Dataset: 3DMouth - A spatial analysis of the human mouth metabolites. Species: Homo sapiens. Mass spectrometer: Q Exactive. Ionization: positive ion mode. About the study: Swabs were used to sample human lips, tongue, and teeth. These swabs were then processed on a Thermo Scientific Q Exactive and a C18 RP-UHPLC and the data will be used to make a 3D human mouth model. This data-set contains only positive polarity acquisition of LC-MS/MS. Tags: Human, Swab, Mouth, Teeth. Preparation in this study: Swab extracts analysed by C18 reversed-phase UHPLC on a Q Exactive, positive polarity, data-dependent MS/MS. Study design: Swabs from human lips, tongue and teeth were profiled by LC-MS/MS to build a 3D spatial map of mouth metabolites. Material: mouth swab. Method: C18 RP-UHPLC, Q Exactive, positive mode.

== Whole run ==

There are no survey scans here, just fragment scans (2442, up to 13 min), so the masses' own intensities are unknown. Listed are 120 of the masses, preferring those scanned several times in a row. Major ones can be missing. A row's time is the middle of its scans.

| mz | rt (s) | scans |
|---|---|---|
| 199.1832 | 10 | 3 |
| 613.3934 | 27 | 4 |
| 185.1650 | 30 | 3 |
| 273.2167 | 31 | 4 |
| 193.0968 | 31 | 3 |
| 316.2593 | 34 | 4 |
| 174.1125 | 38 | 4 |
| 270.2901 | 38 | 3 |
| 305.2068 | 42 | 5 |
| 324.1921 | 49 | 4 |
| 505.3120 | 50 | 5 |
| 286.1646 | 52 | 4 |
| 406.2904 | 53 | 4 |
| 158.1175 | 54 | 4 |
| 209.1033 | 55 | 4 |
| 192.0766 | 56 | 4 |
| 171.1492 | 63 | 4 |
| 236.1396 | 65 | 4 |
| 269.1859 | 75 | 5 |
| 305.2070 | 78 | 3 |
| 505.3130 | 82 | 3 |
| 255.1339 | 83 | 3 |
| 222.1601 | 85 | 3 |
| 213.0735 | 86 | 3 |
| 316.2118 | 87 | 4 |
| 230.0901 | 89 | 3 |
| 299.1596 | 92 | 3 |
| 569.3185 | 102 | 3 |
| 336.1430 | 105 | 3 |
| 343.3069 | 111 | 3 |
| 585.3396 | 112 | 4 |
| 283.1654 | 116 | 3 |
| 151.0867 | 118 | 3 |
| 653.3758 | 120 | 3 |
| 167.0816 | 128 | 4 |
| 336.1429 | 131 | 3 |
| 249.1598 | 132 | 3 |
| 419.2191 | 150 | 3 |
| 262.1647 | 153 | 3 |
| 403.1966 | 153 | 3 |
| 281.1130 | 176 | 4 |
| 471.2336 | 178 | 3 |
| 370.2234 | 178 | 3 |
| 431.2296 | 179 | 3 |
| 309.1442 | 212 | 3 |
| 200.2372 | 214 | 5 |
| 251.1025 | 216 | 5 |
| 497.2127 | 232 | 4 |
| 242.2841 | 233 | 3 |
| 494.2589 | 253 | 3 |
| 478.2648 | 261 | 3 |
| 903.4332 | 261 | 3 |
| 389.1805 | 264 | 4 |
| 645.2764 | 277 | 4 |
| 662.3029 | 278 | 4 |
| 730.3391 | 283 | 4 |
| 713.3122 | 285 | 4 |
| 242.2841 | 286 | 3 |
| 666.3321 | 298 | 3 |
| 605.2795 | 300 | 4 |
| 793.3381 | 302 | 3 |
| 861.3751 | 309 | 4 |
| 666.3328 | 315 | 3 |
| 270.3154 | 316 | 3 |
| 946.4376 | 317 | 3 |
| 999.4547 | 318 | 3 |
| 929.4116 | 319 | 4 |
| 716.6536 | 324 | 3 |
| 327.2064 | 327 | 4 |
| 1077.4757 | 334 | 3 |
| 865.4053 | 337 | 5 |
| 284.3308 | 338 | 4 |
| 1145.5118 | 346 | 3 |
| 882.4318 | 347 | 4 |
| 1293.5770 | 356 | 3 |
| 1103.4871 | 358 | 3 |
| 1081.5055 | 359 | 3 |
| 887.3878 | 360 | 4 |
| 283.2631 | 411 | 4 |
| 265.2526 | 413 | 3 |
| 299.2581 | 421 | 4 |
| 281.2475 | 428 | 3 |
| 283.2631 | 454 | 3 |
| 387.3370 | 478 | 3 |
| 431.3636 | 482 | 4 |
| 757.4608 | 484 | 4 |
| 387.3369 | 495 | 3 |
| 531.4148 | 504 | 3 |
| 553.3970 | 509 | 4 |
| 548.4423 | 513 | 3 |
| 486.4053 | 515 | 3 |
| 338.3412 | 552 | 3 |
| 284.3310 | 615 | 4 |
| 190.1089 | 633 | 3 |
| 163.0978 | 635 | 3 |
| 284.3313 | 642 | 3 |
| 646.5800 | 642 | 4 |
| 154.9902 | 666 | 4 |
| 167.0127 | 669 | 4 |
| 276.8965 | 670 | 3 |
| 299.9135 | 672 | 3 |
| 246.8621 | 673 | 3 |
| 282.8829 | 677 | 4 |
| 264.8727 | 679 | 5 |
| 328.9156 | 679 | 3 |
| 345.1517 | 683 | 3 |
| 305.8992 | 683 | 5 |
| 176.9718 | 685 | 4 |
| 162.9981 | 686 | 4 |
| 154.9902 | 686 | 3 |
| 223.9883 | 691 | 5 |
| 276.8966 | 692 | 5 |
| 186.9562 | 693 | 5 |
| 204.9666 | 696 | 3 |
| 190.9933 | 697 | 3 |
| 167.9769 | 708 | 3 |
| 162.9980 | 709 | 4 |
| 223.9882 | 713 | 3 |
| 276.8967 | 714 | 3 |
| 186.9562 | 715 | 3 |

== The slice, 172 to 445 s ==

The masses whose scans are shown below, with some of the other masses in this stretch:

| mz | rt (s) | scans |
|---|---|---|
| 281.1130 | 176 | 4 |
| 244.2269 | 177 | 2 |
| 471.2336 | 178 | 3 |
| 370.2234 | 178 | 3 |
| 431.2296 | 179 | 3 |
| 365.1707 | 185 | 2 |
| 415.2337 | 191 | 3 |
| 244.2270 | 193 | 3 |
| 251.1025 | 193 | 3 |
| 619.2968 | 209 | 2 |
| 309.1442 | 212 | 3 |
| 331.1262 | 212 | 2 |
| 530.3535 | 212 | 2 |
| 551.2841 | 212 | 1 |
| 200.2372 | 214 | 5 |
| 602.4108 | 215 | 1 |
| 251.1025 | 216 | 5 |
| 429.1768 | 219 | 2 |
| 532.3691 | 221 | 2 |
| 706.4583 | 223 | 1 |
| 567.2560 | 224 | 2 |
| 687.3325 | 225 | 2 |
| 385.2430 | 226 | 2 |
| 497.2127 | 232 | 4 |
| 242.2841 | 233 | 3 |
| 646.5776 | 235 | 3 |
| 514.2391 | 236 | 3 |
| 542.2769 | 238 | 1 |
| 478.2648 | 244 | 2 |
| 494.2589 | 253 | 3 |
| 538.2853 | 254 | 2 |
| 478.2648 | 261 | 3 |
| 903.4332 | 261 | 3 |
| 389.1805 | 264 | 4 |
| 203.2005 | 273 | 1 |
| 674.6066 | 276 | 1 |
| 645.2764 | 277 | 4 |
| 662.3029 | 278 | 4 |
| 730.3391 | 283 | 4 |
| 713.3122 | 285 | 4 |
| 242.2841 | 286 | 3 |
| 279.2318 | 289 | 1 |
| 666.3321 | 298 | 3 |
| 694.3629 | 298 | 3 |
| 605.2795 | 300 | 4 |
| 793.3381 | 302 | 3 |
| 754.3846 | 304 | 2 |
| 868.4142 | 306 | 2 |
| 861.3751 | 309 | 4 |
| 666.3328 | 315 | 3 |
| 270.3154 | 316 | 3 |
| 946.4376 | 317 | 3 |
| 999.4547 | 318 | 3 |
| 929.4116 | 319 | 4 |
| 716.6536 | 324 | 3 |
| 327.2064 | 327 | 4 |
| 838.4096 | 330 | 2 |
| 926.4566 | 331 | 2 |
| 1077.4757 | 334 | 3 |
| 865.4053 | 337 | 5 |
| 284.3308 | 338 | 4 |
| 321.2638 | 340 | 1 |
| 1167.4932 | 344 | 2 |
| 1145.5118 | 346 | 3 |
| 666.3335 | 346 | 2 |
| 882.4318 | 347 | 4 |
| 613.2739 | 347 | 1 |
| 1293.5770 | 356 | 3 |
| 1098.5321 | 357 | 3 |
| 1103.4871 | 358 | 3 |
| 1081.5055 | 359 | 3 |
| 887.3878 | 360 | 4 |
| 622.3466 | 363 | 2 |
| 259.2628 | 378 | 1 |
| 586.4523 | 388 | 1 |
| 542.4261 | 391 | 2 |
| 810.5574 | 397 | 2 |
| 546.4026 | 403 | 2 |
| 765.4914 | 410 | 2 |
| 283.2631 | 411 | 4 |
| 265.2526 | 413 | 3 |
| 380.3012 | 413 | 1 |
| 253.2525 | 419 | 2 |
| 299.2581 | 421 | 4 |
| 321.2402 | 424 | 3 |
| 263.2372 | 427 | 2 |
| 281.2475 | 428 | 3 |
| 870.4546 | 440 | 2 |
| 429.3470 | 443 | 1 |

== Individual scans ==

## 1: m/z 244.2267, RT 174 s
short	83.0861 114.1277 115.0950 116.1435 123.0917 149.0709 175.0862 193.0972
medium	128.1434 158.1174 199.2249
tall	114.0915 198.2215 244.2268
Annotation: Likely formula C14H29NO2 ([M+H]+, ion C14H30NO2+). Class: Carboxylic acids and derivatives. A better scan would help confirm this.
Peak formulas, by exact mass: m/z 114.0915 C6H12NO+; m/z 128.1434 C8H18N+; m/z 158.1174 C8H16NO2+ (C6H14 lost); m/z 198.2215 C13H28N+ (CH2O2 lost); m/z 244.2268 C14H30NO2+ precursor

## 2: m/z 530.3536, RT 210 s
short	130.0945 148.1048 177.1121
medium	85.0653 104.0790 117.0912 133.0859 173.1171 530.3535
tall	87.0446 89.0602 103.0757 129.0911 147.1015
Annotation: Tentatively C=CCOCCOCCOCCOCCOCCOCCOCCOCCOCCOCCOC (C24H48O11, [M+NH4]+). Class: Organooxygen compounds.
Peak formulas, by exact mass: m/z 85.0653 C5H9O+; m/z 87.0446 C4H7O2+; m/z 89.0602 C4H9O2+; m/z 103.0757 C5H11O2+; m/z 117.0912 C6H13O2+; m/z 129.0911 C7H13O2+; m/z 133.0859 C6H13O3+; m/z 147.1015 C7H15O3+; m/z 173.1171 C9H17O3+; m/z 177.1121 C8H17O4+; m/z 530.3535 C24H52NO11+ precursor
Ranked candidates for C24H48O11 [M+NH4]+: C=CCOCCOCCOCCOCCOCCOCCOCCOCCOCCOCCOC: 0.53; C=COCCCOCCOCCOCCOCCOCCOCCOCCOCCOCCOC: 0.03; not listed: 0.44

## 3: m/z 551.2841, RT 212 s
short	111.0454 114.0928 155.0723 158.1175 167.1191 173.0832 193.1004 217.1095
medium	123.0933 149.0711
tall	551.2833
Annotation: Elutes with scan 2, and the two masses fit one molecule, C24H48O11, as [M+NH4]+ there and [M+K]+ here. So this ion is probably C24H48KO11+.

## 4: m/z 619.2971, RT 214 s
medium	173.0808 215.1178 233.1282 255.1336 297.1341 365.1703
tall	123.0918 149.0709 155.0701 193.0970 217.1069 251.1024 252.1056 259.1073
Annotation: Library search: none. Formula: undetermined. Low-mass fragments fit 123.0918 C7H11N2+.

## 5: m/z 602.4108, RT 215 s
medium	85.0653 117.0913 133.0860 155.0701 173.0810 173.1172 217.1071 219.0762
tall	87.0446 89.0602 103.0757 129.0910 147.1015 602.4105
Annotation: Tentative composition C28H60NO12+.
Peak formulas, by exact mass: m/z 85.0653 C5H9O+; m/z 87.0446 C4H7O2+; m/z 89.0602 C4H9O2+; m/z 103.0757 C5H11O2+; m/z 117.0913 C6H13O2+; m/z 129.0910 C7H13O2+; m/z 133.0860 C6H13O3+; m/z 147.1015 C7H15O3+; m/z 173.0810 C8H13O4+; m/z 173.1172 C9H17O3+; m/z 217.1071 C10H17O5+; m/z 602.4105 C28H60NO12+ precursor
Ranked candidates for C28H56O12 [M+NH4]+: C=CCOCCOCCOCCOCCOCCOCCOCCOCCOCCOCCOCCOC(C)C: 0.11; not listed: 0.89

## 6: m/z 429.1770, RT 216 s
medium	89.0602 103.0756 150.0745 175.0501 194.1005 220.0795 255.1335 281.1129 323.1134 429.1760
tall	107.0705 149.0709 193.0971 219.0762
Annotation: Tentative composition C21H25N4O6+.
Peak formulas, by exact mass: m/z 103.0756 C5H11O2+; m/z 107.0705 C4H11O3+; m/z 149.0709 C8H9N2O+; m/z 175.0501 C9H7N2O2+; m/z 193.0971 C10H13N2O2+; m/z 219.0762 C11H11N2O3+; m/z 255.1335 C12H19N2O4+; m/z 281.1129 C13H17N2O5+; m/z 323.1134 C17H15N4O3+; m/z 429.1760 C21H25N4O6+ precursor
Ranked candidates for C21H24N4O6 [M+H]+: Cc1ccc(NC(=O)Nc2ccc(C)c(NC(=O)OCCOCCO)c2)cc1N=C=O (in silico): 0.14; not listed: 0.86

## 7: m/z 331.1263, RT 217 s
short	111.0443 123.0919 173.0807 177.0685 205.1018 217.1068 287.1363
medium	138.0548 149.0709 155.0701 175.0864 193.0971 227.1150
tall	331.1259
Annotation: Likely formula C15H20N2O5 ([M+Na]+, ion C15H20N2NaO5+). Another ion of the same compound would help confirm this.
Peak formulas, by exact mass: m/z 111.0443 C6H7O2+; m/z 123.0919 C7H11N2+; m/z 138.0548 C7H8NO2+; m/z 149.0709 C8H9N2O+; m/z 173.0807 C8H13O4+; m/z 175.0864 C10H11N2O+; m/z 193.0971 C10H13N2O2+; m/z 217.1068 C10H17O5+; m/z 227.1150 C12H16N2NaO+; m/z 287.1363 C14H20N2NaO3+ (CO2 lost); m/z 331.1259 C15H20N2NaO5+ precursor

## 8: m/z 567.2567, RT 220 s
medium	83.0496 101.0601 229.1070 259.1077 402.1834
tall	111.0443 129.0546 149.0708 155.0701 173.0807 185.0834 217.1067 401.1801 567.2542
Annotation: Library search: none. Ranked ion formulas (unconfirmed): C27H39N2O11+, score 0.20. Low-mass fragments fit 83.0496 C5H7O+.

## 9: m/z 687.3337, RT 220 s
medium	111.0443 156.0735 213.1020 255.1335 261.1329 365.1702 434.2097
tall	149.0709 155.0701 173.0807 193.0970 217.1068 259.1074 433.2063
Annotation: Tentative composition C32H51N2O14+.
Peak formulas, by exact mass: m/z 111.0443 C6H7O2+; m/z 149.0709 C8H9N2O+; m/z 173.0807 C8H13O4+; m/z 193.0970 C10H13N2O2+; m/z 213.1020 C13H13N2O+; m/z 217.1068 C10H17O5+; m/z 255.1335 C12H19N2O4+; m/z 259.1074 C14H15N2O3+; m/z 261.1329 C12H21O6+; m/z 365.1702 C18H25N2O6+

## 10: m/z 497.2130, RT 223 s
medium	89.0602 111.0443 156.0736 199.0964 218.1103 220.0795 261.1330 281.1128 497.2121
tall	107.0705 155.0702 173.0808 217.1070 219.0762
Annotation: Likely magnesium adduct ion: MgC17H37N4O9S+.

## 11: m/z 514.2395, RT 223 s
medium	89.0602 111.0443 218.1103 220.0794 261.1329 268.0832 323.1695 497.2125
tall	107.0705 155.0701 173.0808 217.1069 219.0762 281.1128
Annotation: Tentative composition C23H36N3O10+.
Peak formulas, by exact mass: m/z 89.0602 C4H9O2+; m/z 107.0705 C4H11O3+; m/z 111.0443 C6H7O2+; m/z 173.0808 C8H13O4+; m/z 217.1069 C10H17O5+; m/z 219.0762 C11H11N2O3+; m/z 261.1329 C12H21O6+; m/z 268.0832 C12H14NO6+; m/z 281.1128 C13H17N2O5+; m/z 497.2125 C23H33N2O10+ (NH3 lost)

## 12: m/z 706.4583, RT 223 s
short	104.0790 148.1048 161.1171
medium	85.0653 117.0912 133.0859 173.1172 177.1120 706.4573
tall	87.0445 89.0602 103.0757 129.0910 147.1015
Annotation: Tentative composition C32H68NO15+.
Peak formulas, by exact mass: m/z 85.0653 C5H9O+; m/z 87.0445 C4H7O2+; m/z 89.0602 C4H9O2+; m/z 103.0757 C5H11O2+; m/z 117.0912 C6H13O2+; m/z 129.0910 C7H13O2+; m/z 133.0859 C6H13O3+; m/z 147.1015 C7H15O3+; m/z 173.1172 C9H17O3+; m/z 177.1120 C8H17O4+; m/z 706.4573 C32H68NO15+ precursor

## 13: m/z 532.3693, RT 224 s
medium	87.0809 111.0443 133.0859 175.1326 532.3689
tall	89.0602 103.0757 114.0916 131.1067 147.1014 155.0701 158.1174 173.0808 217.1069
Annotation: Ion formula C24H54NO11+; adduct and structure open. Class: Organooxygen compounds. A better scan would help confirm this.
Peak formulas, by exact mass: m/z 87.0809 C5H11O+; m/z 89.0602 C4H9O2+; m/z 103.0757 C5H11O2+; m/z 111.0443 C6H7O2+; m/z 131.1067 C7H15O2+; m/z 133.0859 C6H13O3+; m/z 147.1014 C7H15O3+; m/z 158.1174 C8H16NO2+; m/z 173.0808 C8H13O4+; m/z 175.1326 C9H19O3+; m/z 217.1069 C10H17O5+; m/z 532.3689 C24H54NO11+ precursor

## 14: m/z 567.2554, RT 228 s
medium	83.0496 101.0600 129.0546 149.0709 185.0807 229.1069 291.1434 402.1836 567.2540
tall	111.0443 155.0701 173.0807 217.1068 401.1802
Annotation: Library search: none. Ranked ion formulas (unconfirmed): C27H39N2O11+, score 0.34. Low-mass fragments fit 83.0496 C5H7O+.

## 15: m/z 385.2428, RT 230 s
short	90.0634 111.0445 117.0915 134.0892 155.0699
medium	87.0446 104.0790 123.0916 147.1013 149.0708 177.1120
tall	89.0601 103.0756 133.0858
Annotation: Tentatively COCCOCCOCCOCCOCCOCCOCCOCCO (C17H36O9, [M+H]+). Class: Organooxygen compounds.
Peak formulas, by exact mass: m/z 87.0446 C4H7O2+; m/z 89.0601 C4H9O2+; m/z 103.0756 C5H11O2+; m/z 133.0858 C6H13O3+; m/z 147.1013 C7H15O3+; m/z 177.1120 C8H17O4+
Ranked candidates for C17H36O9 [M+H]+: COCCOCCOCCOCCOCCOCCOCCOCCO: 0.53; not listed: 0.47

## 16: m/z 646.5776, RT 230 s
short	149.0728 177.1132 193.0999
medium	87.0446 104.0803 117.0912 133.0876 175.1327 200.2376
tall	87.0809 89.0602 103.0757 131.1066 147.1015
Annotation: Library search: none. Formula: undetermined. Low-mass fragments fit 89.0602 C4H9O2+, 87.0809 C5H11O+, 87.0446 C4H7O2+. Often a marker: 89.0602 (polyethylene glycol unit); isomers are possible.

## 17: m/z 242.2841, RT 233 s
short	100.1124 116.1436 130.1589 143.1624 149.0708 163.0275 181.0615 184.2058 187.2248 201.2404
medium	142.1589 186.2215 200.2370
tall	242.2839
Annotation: Tetrabutylammonium, CCCC[N+](CCCC)(CCCC)CCCC; C16H36N, [M]+. No standard was run. Class: Organonitrogen compounds.
Peak formulas, by exact mass: m/z 100.1124 C6H14N+; m/z 116.1436 C7H18N+; m/z 130.1589 C8H20N+; m/z 142.1589 C9H20N+; m/z 184.2058 C12H26N+ (C4H10 lost); m/z 186.2215 C12H28N+ (C4H8 lost); m/z 200.2370 C13H30N+ (C3H6 lost); m/z 242.2839 C16H36N+ precursor
Ranked candidates for C16H36N [M]+: Tetrabutylammonium, CCCC[N+](CCCC)(CCCC)CCCC: 0.92; not listed: 0.08

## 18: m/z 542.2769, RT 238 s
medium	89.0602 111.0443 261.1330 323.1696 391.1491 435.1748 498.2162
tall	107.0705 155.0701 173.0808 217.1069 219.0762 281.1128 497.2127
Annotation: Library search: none. Formula: undetermined. Low-mass fragments fit 107.0705 C4H11O3+, 89.0602 C4H9O2+.

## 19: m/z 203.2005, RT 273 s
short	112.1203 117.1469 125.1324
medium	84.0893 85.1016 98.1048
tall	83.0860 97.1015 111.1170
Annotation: Likely formula C12H26O2 ([M+H]+, ion C12H27O2+). Class: Fatty Acyls.
Peak formulas, by exact mass: m/z 83.0860 C6H11+; m/z 85.1016 C6H13+; m/z 97.1015 C7H13+; m/z 111.1170 C8H15+
Ranked candidates for C12H26O2 [M+H]+: 1,12-Dodecanediol, OCCCCCCCCCCCCO: 0.09; 10-methylundecane-1,2-diol, CC(C)CCCCCCCC(O)CO: 0.03; not listed: 0.88

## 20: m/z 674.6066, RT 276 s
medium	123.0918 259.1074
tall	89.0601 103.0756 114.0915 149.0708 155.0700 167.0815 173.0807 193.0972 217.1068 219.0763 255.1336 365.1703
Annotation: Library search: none. Formula: undetermined. Low-mass fragments fit 123.0918 C7H11N2+, 89.0601 C4H9O2+. Often a marker: 89.0601 (polyethylene glycol unit); isomers are possible.

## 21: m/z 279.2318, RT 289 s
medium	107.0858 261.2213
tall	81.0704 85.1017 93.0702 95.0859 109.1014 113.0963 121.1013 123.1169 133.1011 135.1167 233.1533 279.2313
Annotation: Ion formula C18H31O2+; adduct and structure open.
Peak formulas, by exact mass: m/z 81.0704 C6H9+; m/z 85.1017 C6H13+; m/z 93.0702 C7H9+; m/z 95.0859 C7H11+; m/z 107.0858 C8H11+; m/z 109.1014 C8H13+; m/z 113.0963 C7H13O+; m/z 121.1013 C9H13+; m/z 123.1169 C9H15+; m/z 133.1011 C10H13+; m/z 135.1167 C10H15+; m/z 261.2213 C18H29O+ (H2O lost); m/z 279.2313 C18H31O2+ precursor

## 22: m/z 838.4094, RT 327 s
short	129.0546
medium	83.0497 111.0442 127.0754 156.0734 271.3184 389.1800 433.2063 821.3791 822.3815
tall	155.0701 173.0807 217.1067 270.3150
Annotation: Ion formula C38H64NO19+; adduct and structure open.
Peak formulas, by exact mass: m/z 83.0497 C5H7O+; m/z 111.0442 C6H7O2+; m/z 127.0754 C7H11O2+; m/z 173.0807 C8H13O4+; m/z 217.1067 C10H17O5+; m/z 270.3150 C18H40N+; m/z 389.1800 C18H29O9+; m/z 433.2063 C20H33O10+; m/z 821.3791 C38H61O19+ (NH3 lost); m/z 822.3815 C37H60NO19+ (CH4 lost)

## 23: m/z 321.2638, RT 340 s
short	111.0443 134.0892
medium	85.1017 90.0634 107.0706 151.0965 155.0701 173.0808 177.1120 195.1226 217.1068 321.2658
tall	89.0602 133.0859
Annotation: Likely formula C17H36O5 ([M+H]+, ion C17H37O5+). Class: Organooxygen compounds.
Peak formulas, by exact mass: m/z 85.1017 C6H13+; m/z 107.0706 C4H11O3+; m/z 151.0965 C6H15O4+; m/z 195.1226 C8H19O5+; m/z 321.2658 C17H37O5+ precursor
Ranked candidates for C17H36O5 [M+H]+: 2-[2-[2-(2-nonoxyethoxy)ethoxy]ethoxy]ethanol, CCCCCCCCCOCCOCCOCCOCCO: 0.49; 2-[2-[2-[2-(7-methyloctoxy)ethoxy]ethoxy]ethoxy]ethanol, CC(C)CCCCCCOCCOCCOCCOCCO: 0.04; 2-[2-[2-[2-(2-methyloctoxy)ethoxy]ethoxy]ethoxy]ethanol, CCCCCCC(C)COCCOCCOCCOCCO: 0.04; 2-[2-[2-[2-(3-methyloctoxy)ethoxy]ethoxy]ethoxy]ethanol, CCCCCC(C)CCOCCOCCOCCOCCO: 0.04; 2-[2-[2-[2-(6-methyloctoxy)ethoxy]ethoxy]ethoxy]ethanol, CCC(C)CCCCCOCCOCCOCCOCCO: 0.03; not listed: 0.36

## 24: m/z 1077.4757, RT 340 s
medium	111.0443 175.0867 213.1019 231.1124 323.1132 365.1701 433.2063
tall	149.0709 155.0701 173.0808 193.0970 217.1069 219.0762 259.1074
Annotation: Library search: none. Formula: undetermined.

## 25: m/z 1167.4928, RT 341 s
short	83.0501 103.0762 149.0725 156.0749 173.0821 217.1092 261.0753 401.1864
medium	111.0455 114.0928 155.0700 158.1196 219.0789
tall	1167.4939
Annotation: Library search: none. Formula: undetermined. Low-mass fragments fit 103.0762 C5H11O2+, 83.0501 C5H7O+.

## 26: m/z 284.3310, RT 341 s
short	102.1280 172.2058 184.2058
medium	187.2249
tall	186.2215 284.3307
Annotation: Tentative composition C19H42N+.
Peak formulas, by exact mass: m/z 102.1280 C6H16N+; m/z 186.2215 C12H28N+ (C7H14 lost); m/z 284.3307 C19H42N+ precursor

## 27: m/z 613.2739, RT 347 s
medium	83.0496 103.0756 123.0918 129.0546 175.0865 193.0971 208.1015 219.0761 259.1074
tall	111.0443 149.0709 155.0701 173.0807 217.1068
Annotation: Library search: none. Formula: undetermined. Low-mass fragments fit 123.0918 C7H11N2+, 83.0496 C5H7O+.

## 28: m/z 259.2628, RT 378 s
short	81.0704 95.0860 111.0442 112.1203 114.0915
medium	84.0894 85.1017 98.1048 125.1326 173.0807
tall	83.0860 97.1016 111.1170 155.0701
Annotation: Likely formula C16H34O2 ([M+H]+, ion C16H35O2+).
Peak formulas, by exact mass: m/z 81.0704 C6H9+; m/z 83.0860 C6H11+; m/z 85.1017 C6H13+; m/z 97.1016 C7H13+; m/z 111.1170 C8H15+; m/z 125.1326 C9H17+
Ranked candidates for C16H34O2 [M+H]+: 1,16-Hexadecanediol, OCCCCCCCCCCCCCCCCO: 0.12; hexadecane-1,15-diol, CC(O)CCCCCCCCCCCCCCO: 0.05; hexadecane-1,9-diol, CCCCCCCC(O)CCCCCCCCO (in silico): 0.04; hexadecane-1,12-diol, CCCCC(O)CCCCCCCCCCCO: 0.04; hexadecane-1,6-diol, CCCCCCCCCCC(O)CCCCCO (in silico): 0.03; not listed: 0.72

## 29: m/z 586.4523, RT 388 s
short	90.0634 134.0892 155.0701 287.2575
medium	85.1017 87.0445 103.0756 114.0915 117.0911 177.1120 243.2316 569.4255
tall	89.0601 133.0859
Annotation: Ion formula C29H64NO10+; adduct and structure open. Class: Organooxygen compounds.
Peak formulas, by exact mass: m/z 85.1017 C6H13+; m/z 87.0445 C4H7O2+; m/z 89.0601 C4H9O2+; m/z 103.0756 C5H11O2+; m/z 117.0911 C6H13O2+; m/z 133.0859 C6H13O3+; m/z 177.1120 C8H17O4+; m/z 243.2316 C15H31O2+; m/z 287.2575 C17H35O3+; m/z 569.4255 C29H61O10+ (NH3 lost)

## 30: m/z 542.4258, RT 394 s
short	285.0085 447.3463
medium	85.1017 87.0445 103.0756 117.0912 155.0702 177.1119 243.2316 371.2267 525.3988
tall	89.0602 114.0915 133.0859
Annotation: Ion formula C27H60NO9+; adduct and structure open. Class: Organooxygen compounds.
Peak formulas, by exact mass: m/z 85.1017 C6H13+; m/z 87.0445 C4H7O2+; m/z 89.0602 C4H9O2+; m/z 103.0756 C5H11O2+; m/z 117.0912 C6H13O2+; m/z 133.0859 C6H13O3+; m/z 177.1119 C8H17O4+; m/z 243.2316 C15H31O2+; m/z 371.2267 C16H35O9+; m/z 525.3988 C27H57O9+ (NH3 lost)

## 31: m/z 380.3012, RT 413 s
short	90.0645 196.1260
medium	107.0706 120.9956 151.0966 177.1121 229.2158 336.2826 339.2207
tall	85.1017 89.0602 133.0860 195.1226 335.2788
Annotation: Likely formula C19H38O6 ([M+NH4]+, ion C19H42NO6+). Class: Carboxylic acids and derivatives.
Peak formulas, by exact mass: m/z 85.1017 C6H13+; m/z 89.0602 C4H9O2+; m/z 107.0706 C4H11O3+; m/z 133.0860 C6H13O3+; m/z 151.0966 C6H15O4+; m/z 177.1121 C8H17O4+; m/z 195.1226 C8H19O5+; m/z 229.2158 C14H29O2+; m/z 335.2788 C18H39O5+ (CH3NO lost)
Ranked candidates for C19H38O6 [M+NH4]+: CCCCCCCCCCOCCOCCOCCOCCOC=O (in silico): 0.18; not listed: 0.82

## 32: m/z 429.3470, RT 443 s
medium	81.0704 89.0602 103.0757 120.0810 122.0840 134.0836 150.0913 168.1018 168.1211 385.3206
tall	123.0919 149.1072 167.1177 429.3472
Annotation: Likely formula C27H44N2O2 ([M+H]+, ion C27H45N2O2+).
Peak formulas, by exact mass: m/z 81.0704 C6H9+; m/z 103.0757 C5H11O2+; m/z 120.0810 C8H10N+; m/z 122.0840 C7H10N2+•; m/z 123.0919 C7H11N2+; m/z 149.1072 C9H13N2+; m/z 150.0913 C9H12NO+; m/z 167.1177 C9H15N2O+; m/z 168.1018 C9H14NO2+; m/z 385.3206 C25H41N2O+ (C2H4O lost); m/z 429.3472 C27H45N2O2+ precursor

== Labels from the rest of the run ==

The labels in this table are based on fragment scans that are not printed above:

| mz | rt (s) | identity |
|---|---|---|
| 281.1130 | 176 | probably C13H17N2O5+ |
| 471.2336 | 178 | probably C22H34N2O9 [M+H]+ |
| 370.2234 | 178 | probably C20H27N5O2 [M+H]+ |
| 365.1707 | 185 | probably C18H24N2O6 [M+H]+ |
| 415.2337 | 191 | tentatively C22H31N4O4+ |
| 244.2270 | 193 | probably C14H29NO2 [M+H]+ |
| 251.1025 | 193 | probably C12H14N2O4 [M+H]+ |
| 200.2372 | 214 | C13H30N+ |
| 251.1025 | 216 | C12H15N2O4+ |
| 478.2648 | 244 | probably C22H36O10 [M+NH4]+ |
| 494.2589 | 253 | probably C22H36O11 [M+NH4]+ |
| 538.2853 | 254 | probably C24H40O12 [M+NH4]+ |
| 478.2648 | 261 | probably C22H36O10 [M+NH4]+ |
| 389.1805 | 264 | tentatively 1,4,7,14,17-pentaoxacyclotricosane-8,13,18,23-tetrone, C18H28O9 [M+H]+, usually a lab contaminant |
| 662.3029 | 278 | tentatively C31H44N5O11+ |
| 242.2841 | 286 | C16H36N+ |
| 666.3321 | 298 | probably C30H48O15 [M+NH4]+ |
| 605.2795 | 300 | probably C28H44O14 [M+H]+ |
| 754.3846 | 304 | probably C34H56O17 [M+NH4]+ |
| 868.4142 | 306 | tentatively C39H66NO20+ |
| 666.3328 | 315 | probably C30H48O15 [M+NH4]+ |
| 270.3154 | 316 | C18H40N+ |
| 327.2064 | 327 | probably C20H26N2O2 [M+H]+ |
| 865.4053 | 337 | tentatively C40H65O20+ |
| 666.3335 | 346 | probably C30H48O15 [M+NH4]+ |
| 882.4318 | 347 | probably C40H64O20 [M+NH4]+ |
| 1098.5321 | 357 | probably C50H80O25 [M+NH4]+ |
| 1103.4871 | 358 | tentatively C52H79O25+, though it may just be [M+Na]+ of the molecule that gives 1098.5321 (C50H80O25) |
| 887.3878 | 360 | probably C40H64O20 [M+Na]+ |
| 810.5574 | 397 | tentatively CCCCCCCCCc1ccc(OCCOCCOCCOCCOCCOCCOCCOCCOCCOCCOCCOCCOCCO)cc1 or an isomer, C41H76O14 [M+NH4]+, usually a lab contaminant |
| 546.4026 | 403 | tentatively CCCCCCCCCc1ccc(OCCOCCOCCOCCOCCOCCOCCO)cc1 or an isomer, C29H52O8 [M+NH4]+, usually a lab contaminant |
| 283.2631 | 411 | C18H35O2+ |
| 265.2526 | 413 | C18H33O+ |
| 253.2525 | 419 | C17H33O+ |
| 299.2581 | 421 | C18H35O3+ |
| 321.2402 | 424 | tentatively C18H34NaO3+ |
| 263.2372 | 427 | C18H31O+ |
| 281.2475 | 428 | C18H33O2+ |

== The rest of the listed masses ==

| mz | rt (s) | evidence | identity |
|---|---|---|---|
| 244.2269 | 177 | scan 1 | probably C14H29NO2 [M+H]+ |
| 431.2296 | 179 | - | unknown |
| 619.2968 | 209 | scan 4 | unknown |
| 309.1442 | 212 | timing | probably [M+H]+ of the molecule that gives 331.1262 (C15H20N2O5) |
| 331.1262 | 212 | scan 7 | probably C15H20N2O5 [M+Na]+ |
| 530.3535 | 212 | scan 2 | tentatively C=CCOCCOCCOCCOCCOCCOCCOCCOCCOCCOCCOC, C24H48O11 [M+NH4]+, usually a lab contaminant |
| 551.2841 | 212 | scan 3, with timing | probably [M+K]+ of the molecule that gives 530.3535 (tentatively C=CCOCCOCCOCCOCCOCCOCCOCCOCCOCCOCCOC), usually a lab contaminant |
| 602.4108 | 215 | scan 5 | tentatively C28H60NO12+, in a PEG-type series, so probably a contaminant |
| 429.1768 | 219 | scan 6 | tentatively C21H25N4O6+ |
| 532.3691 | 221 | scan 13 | probably C24H54NO11+, in a PEG-type series, so probably a contaminant |
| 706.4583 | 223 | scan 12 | tentatively C32H68NO15+, in a PEG-type series, so probably a contaminant |
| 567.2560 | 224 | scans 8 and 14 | unknown |
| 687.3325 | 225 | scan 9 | tentatively C32H51N2O14+ |
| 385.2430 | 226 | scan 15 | tentatively COCCOCCOCCOCCOCCOCCOCCOCCO, C17H36O9 [M+H]+, usually a lab contaminant |
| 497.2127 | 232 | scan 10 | probably a magnesium adduct ion |
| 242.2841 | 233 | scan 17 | Tetrabutylammonium, C16H36N [M]+, usually a lab contaminant |
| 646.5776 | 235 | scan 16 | unknown |
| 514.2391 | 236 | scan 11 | tentatively C23H36N3O10+ |
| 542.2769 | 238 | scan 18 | unknown |
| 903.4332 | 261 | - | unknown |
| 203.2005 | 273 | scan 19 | probably C12H26O2 [M+H]+ |
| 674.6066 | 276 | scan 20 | unknown |
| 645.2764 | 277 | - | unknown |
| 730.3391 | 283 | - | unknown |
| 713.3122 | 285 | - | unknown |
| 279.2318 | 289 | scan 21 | C18H31O2+ |
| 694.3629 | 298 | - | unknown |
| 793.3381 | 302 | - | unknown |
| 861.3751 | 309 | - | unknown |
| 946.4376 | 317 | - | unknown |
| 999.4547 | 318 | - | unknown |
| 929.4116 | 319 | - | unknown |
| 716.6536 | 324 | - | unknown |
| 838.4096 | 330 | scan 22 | C38H64NO19+ |
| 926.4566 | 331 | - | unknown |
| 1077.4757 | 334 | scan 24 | unknown |
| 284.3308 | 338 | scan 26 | tentatively C19H42N+ |
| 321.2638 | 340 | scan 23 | probably C17H36O5 [M+H]+ |
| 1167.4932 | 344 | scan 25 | unknown |
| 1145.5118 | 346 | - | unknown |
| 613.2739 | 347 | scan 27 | unknown |
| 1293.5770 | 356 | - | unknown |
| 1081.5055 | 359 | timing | probably [M+H]+ of the molecule that gives 1098.5321 (C50H80O25) |
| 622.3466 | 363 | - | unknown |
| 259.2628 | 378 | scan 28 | probably C16H34O2 [M+H]+ |
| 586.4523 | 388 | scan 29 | C29H64NO10+, in a PEG-type series, so probably a contaminant |
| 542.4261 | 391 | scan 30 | C27H60NO9+, in a PEG-type series, so probably a contaminant |
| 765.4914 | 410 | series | probably a PEG-type polymer or detergent, in a series 44.026 Da apart in neutral mass |
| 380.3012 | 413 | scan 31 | probably C19H38O6 [M+NH4]+ |
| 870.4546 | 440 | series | probably a PEG-type polymer or detergent, in a series 44.026 Da apart in neutral mass |
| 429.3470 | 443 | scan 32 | probably C27H44N2O2 [M+H]+ |

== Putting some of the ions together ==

- At 212 s, 2 masses probably come from one molecule, C15H20N2O5: 331.1262 [M+Na]+ and 309.1442 [M+H]+.
- At 212 s, 2 masses probably come from one molecule, tentatively C=CCOCCOCCOCCOCCOCCOCCOCCOCCOCCOCCOC (C24H48O11), usually a lab contaminant: 530.3535 [M+NH4]+ and 551.2841 [M+K]+.
- At 357 s, 2 masses probably come from one molecule, C50H80O25: 1098.5321 [M+NH4]+ and 1081.5055 [M+H]+.